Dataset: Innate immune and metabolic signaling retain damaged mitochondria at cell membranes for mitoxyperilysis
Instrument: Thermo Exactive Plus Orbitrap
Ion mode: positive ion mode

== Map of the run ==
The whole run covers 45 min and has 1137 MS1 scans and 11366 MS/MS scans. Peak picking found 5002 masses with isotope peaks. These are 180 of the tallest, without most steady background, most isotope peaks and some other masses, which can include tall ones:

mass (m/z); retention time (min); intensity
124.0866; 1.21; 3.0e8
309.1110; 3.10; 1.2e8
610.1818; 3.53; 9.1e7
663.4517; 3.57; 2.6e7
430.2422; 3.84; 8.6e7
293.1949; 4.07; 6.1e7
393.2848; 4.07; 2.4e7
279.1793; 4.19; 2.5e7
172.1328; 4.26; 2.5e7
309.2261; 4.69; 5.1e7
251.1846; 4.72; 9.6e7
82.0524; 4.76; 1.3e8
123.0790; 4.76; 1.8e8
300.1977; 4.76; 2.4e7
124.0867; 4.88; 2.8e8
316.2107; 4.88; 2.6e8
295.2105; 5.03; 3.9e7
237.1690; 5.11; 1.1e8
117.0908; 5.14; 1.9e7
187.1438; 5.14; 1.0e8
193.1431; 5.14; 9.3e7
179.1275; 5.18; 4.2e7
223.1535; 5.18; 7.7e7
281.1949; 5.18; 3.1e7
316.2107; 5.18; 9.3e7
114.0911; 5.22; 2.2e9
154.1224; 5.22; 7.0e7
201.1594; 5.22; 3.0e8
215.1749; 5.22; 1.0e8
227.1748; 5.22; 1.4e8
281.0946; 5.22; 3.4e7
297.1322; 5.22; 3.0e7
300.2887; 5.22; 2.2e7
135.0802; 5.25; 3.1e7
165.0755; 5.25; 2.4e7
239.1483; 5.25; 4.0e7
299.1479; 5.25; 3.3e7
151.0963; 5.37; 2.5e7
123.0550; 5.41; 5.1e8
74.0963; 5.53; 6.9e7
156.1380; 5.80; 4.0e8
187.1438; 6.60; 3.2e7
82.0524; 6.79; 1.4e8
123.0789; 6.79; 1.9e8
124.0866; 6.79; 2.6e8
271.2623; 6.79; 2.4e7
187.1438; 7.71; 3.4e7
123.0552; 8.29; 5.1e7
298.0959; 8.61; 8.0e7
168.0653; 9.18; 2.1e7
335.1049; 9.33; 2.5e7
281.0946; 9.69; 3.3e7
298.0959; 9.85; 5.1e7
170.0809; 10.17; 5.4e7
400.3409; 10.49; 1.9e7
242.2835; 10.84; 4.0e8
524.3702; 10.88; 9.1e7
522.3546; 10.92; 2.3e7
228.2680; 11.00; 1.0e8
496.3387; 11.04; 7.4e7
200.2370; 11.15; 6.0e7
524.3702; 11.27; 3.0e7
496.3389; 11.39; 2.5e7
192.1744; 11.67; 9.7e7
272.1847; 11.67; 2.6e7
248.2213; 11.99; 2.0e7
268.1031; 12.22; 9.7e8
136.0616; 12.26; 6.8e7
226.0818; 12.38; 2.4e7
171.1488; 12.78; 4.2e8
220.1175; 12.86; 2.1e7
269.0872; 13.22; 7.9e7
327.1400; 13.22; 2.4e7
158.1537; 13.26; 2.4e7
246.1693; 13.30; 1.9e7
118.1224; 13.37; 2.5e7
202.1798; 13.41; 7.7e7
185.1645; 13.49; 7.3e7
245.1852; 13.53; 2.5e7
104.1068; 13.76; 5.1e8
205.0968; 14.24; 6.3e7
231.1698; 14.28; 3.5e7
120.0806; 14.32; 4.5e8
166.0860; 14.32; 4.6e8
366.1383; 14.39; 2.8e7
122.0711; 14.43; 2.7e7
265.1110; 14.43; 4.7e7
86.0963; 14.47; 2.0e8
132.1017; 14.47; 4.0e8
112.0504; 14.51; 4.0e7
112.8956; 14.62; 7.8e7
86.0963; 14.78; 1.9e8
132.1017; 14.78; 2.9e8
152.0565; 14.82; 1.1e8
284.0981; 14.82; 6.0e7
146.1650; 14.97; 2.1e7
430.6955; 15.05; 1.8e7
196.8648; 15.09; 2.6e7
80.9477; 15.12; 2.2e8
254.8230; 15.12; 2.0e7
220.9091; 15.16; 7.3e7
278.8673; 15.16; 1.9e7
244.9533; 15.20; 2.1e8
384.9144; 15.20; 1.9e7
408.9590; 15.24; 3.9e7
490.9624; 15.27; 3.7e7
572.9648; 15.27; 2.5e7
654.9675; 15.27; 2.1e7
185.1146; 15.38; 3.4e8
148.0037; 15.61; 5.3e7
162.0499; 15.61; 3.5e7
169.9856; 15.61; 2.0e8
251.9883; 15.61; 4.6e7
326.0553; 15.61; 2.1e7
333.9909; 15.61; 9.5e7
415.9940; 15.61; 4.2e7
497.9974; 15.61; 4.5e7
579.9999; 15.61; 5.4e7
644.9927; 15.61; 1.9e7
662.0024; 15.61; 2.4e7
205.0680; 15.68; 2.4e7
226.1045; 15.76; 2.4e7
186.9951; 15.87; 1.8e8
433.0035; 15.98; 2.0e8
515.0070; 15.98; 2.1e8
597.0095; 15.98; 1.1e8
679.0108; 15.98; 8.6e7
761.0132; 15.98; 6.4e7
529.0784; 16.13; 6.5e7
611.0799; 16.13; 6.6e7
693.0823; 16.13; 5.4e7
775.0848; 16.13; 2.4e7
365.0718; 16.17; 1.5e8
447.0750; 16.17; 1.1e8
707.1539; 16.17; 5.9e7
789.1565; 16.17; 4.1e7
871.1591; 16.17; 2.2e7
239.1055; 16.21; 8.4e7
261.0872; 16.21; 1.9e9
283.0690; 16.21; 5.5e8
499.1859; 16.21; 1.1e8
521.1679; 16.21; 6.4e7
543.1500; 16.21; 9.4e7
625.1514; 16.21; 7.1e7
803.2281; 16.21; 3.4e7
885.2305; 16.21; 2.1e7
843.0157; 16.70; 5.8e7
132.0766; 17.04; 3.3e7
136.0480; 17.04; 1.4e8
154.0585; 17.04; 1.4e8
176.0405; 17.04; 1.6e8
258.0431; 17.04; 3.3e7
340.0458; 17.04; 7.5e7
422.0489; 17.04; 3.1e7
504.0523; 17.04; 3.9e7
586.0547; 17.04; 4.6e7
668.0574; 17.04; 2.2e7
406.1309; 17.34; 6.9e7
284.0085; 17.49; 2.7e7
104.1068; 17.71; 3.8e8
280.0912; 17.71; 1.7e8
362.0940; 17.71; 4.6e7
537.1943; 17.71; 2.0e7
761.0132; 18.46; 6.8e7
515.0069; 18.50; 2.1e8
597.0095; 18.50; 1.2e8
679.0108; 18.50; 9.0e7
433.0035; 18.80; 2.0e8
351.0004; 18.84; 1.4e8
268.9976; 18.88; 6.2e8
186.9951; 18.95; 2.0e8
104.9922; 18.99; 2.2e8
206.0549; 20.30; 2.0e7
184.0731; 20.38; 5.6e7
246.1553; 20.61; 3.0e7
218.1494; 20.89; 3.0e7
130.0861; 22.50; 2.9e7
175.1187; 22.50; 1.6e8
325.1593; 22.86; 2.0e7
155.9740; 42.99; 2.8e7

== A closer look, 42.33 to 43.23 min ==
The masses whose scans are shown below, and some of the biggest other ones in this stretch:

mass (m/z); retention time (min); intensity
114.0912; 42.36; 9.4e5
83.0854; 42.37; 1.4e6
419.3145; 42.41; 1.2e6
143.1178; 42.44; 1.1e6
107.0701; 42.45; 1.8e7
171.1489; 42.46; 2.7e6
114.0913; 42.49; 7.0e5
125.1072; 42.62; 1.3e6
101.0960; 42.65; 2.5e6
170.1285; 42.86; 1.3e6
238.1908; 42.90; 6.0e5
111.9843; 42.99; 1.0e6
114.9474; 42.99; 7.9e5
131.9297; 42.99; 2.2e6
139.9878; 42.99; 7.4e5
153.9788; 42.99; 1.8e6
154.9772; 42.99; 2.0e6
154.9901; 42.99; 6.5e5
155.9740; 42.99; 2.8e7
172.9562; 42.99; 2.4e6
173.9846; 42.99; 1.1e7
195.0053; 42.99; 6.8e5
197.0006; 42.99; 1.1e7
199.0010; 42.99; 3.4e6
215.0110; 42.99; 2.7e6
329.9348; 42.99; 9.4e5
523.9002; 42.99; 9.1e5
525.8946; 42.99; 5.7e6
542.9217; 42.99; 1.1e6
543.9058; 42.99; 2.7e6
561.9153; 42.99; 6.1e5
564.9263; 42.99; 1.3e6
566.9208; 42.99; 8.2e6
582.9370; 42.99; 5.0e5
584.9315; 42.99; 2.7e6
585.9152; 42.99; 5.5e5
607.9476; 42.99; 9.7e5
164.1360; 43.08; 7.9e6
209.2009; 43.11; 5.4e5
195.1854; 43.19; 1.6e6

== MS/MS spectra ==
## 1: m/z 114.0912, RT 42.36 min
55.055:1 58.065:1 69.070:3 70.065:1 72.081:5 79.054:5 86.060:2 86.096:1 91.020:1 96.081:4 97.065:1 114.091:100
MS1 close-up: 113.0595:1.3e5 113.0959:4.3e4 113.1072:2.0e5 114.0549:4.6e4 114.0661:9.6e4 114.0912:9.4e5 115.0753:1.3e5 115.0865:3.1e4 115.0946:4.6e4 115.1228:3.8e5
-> The ion is C6H12NO+. (p = 1.00).
Fragment ions:
  55.055: C4H7+ (C2H5NO lost)
  58.065: C3H8N+ (C3H4O lost)
  69.070: C5H9+ (CH3NO lost)
  70.065: C4H8N+ (C2H4O lost)
  72.081: C4H10N+ (C2H2O lost)
  79.054: C6H7+ (H2O + NH3 lost)
  86.060: C4H8NO+ (C2H4 lost)
  86.096: C5H12N+ (CO lost)
  96.081: C6H10N+ (H2O lost)
  97.065: C6H9O+ (NH3 lost)
  114.091: C6H12NO+ precursor

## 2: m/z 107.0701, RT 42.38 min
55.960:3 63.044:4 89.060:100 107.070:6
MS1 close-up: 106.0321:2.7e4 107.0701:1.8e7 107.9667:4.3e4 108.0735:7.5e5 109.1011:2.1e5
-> The ion is C4H11O3+. (p = 1.00).
Ranked candidates for C4H10O3 [M+H]+:
  Diethylene glycol, OCCOCCO: 0.11
  1,2,4-Butanetriol, OCCC(O)CO: 0.06
  3-methoxypropane-1,2-diol, COCC(O)CO: 0.03
  not listed: 0.80
Fragment ions:
  63.044: C2H7O2+ (C2H4O lost)
  89.060: C4H9O2+ (H2O lost)
  107.070: C4H11O3+ precursor

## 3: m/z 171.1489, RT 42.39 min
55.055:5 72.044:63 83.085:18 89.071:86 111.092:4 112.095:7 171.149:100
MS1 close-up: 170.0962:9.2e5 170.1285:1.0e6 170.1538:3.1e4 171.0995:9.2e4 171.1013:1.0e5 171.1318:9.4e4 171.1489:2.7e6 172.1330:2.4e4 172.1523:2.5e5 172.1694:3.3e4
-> C9H19N2O+; most likely C9H18N2O as [M+H]+. No structure assigned. (p = 0.91).
Ranked candidates for C9H18N2O [M+H]+:
  3-Cyclohexyl-1,1-dimethylurea, CN(C)C(=O)NC1CCCCC1: 0.28
  not listed: 0.72
Fragment ions:
  55.055: C4H7+
  72.044: C3H6NO+ (C6H13N lost)
  83.085: C6H11+ (C3H8N2O lost)
  89.071: C3H9N2O+ (C6H10 lost)
  111.092: C6H11N2+ (C3H8O lost)
  171.149: C9H19N2O+ precursor

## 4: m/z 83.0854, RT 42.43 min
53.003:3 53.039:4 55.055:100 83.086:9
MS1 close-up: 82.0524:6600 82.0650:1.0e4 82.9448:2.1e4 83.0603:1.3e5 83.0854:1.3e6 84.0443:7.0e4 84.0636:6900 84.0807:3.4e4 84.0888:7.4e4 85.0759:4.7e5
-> The ion is C6H11+. (p = 0.99).
Fragment ions:
  53.039: C4H5+ (C2H6 lost)
  55.055: C4H7+ (C2H4 lost)
  83.086: C6H11+ precursor

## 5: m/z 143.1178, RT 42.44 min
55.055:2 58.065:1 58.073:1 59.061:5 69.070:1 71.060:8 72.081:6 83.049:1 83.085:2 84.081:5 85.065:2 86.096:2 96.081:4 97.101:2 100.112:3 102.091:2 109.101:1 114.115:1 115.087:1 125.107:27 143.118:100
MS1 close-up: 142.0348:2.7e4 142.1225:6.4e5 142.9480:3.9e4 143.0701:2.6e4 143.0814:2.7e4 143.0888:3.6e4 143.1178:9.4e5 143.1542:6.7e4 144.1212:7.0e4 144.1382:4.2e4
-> The ion is C7H15N2O+. (p = 0.92).
Fragment ions:
  55.055: C4H7+ (C3H8N2O lost)
  59.061: C2H7N2+ (C5H8O lost)
  71.060: C3H7N2+ (C4H8O lost)
  72.081: C4H10N+ (C3H5NO lost)
  83.085: C6H11+ (CH4N2O lost)
  84.081: C5H10N+ (C2H5NO lost)
  85.065: C5H9O+ (C2H6N2 lost)
  86.096: C5H12N+ (C2H3NO lost)
  96.081: C6H10N+ (CH5NO lost)
  100.112: C6H14N+ (HNCO lost)
  102.091: C5H12NO+ (C2H3N lost)
  115.087: C5H11N2O+ (C2H4 lost)
  125.107: C7H13N2+ (H2O lost)
  143.118: C7H15N2O+ precursor

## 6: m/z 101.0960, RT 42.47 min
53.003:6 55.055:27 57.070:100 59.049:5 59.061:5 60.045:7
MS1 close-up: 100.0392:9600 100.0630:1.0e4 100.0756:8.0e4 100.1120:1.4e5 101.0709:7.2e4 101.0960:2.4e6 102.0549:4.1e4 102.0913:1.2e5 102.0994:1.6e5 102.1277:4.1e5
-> C6H13O+; most likely C6H12O as [M+H]+. No structure assigned. (p = 0.91).
Ranked candidates:
  n-Butyl vinyl ether, C=COCCCC as [M+H]+: 0.16
  2-Butoxyethanol, CCCCOCCO as [M+H-H2O]+: 0.04
  1-ethenoxy-2-methylpropane, C=COCC(C)C as [M+H]+: 0.04
  3-methylpentanal, CCC(C)CC=O as [M+H]+: 0.03
  3,3-Dimethylbutyraldehyde, CC(C)(C)CC=O as [M+H]+: 0.03
  not listed: 0.70
Fragment ions:
  55.055: C4H7+ (C2H6O lost)
  57.070: C4H9+ (C2H4O lost)
  59.049: C3H7O+ (C3H6 lost)

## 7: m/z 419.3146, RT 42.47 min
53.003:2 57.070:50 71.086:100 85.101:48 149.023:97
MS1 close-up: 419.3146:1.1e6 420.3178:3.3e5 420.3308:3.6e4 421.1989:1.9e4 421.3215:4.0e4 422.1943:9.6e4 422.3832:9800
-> Precursor ion composition C26H43O4+; no structure assigned.
Fragment ions:
  57.070: C4H9+
  71.086: C5H11+
  85.101: C6H13+
  149.023: C8H5O3+

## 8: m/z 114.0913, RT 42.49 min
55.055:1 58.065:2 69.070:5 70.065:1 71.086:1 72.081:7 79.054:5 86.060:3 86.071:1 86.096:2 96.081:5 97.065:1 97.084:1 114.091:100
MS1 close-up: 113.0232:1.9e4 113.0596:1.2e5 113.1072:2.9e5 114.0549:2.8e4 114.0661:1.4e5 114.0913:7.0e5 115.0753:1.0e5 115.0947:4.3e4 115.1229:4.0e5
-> The ion is C6H12NO+. (p = 1.00).
Fragment ions:
  55.055: C4H7+ (C2H5NO lost)
  58.065: C3H8N+ (C3H4O lost)
  69.070: C5H9+ (CH3NO lost)
  70.065: C4H8N+ (C2H4O lost)
  71.086: C5H11+ (HNCO lost)
  72.081: C4H10N+ (C2H2O lost)
  79.054: C6H7+ (H2O + NH3 lost)
  86.060: C4H8NO+ (C2H4 lost)
  86.096: C5H12N+ (CO lost)
  96.081: C6H10N+ (H2O lost)
  97.065: C6H9O+ (NH3 lost)
  114.091: C6H12NO+ precursor

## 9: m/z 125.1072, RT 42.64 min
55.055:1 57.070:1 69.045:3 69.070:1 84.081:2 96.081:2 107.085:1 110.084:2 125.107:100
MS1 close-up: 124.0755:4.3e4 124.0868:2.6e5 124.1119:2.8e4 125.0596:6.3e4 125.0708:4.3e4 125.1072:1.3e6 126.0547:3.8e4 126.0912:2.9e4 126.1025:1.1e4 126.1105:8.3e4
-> The ion is C7H13N2+. (p = 0.96).
Fragment ions:
  55.055: C4H7+ (C3H6N2 lost)
  57.070: C4H9+ (C3H4N2 lost)
  69.045: C3H5N2+ (C4H8 lost)
  69.070: C5H9+ (C2H4N2 lost)
  84.081: C5H10N+ (C2H3N lost)
  96.081: C6H10N+ (CH3N lost)
  125.107: C7H13N2+ precursor

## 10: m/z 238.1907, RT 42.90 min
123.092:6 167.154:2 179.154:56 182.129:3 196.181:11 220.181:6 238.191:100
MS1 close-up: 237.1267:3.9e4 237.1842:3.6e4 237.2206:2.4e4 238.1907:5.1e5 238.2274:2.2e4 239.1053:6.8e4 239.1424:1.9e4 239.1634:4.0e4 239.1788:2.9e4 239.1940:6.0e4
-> C13H24N3O+; most likely C13H23N3O as [M+H]+. No structure assigned. (p = 0.99).
Fragment ions:
  123.092: C7H11N2+
  167.154: C10H19N2+ (C3H5NO lost)
  179.154: C11H19N2+ (C2H5NO lost)
  182.129: C9H16N3O+ (C4H8 lost)
  196.181: C11H22N3+ (C2H2O lost)
  220.181: C13H22N3+ (H2O lost)
  238.191: C13H24N3O+ precursor

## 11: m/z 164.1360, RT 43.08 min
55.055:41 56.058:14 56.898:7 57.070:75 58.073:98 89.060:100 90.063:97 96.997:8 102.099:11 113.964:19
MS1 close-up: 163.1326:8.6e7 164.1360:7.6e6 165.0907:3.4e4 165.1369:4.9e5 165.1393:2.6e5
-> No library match. No formula scored well.

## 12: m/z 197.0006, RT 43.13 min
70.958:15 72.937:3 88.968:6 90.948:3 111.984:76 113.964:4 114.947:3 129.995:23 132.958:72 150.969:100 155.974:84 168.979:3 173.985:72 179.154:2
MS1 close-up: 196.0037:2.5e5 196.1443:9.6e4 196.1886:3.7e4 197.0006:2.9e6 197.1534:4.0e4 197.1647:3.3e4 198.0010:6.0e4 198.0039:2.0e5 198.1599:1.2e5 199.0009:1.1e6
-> Reads as inorganic or metal-containing ion. (p = 0.80)

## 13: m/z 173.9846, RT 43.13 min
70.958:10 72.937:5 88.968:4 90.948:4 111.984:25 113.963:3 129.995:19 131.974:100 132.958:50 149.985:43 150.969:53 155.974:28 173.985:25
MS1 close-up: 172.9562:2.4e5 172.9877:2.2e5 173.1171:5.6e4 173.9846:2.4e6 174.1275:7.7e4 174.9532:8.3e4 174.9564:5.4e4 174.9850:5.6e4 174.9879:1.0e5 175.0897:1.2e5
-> Reads as inorganic or metal-containing ion. (p = 0.80)

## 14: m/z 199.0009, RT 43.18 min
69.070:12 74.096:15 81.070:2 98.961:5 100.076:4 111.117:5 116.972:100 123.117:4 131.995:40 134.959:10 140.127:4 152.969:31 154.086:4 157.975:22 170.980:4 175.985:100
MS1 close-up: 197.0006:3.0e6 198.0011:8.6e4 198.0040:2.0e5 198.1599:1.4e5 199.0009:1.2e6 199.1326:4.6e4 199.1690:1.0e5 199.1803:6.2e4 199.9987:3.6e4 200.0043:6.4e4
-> Reads as inorganic or metal-containing ion. (p = 0.80)

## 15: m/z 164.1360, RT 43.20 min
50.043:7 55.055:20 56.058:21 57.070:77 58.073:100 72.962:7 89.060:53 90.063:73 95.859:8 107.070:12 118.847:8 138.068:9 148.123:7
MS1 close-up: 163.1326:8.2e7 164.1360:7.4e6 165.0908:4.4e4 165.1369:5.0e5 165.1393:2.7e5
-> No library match. No formula scored well.

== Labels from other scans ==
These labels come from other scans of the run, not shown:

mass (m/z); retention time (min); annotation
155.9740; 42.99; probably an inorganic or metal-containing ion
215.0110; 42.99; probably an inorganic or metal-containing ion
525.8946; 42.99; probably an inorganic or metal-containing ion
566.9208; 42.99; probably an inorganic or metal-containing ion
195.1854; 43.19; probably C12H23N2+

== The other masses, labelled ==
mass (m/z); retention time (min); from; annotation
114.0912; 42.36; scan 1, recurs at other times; C6H12NO+ (perhaps background, or a peak's tail)
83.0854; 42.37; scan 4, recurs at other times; C6H11+ (perhaps background, or a peak's tail)
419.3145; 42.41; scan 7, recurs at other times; C26H43O4+ (perhaps background, or a peak's tail)
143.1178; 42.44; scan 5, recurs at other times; C7H15N2O+ (perhaps background, or a peak's tail)
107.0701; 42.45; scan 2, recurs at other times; C4H11O3+ (perhaps background, or a peak's tail)
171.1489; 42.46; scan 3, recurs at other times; probably C9H18N2O [M+H]+ (perhaps background, or a peak's tail)
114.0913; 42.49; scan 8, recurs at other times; C6H12NO+ (perhaps background, or a peak's tail)
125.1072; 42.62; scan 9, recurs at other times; C7H13N2+ (perhaps background, or a peak's tail)
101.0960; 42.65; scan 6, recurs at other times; probably C6H12O [M+H]+ (perhaps background, or a peak's tail)
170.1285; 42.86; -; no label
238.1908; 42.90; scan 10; probably C13H23N3O [M+H]+
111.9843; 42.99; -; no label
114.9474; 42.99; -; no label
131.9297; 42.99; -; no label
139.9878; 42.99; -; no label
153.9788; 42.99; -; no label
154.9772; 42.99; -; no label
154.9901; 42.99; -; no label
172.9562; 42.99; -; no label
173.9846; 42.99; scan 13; probably an inorganic or metal-containing ion
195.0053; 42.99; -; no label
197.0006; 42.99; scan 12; probably an inorganic or metal-containing ion
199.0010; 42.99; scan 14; probably an inorganic or metal-containing ion
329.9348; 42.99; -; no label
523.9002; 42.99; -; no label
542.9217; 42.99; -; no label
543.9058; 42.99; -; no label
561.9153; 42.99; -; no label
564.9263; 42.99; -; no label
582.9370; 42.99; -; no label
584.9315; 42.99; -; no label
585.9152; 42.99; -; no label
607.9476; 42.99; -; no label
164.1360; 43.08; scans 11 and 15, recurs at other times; no label (perhaps background, or a peak's tail)
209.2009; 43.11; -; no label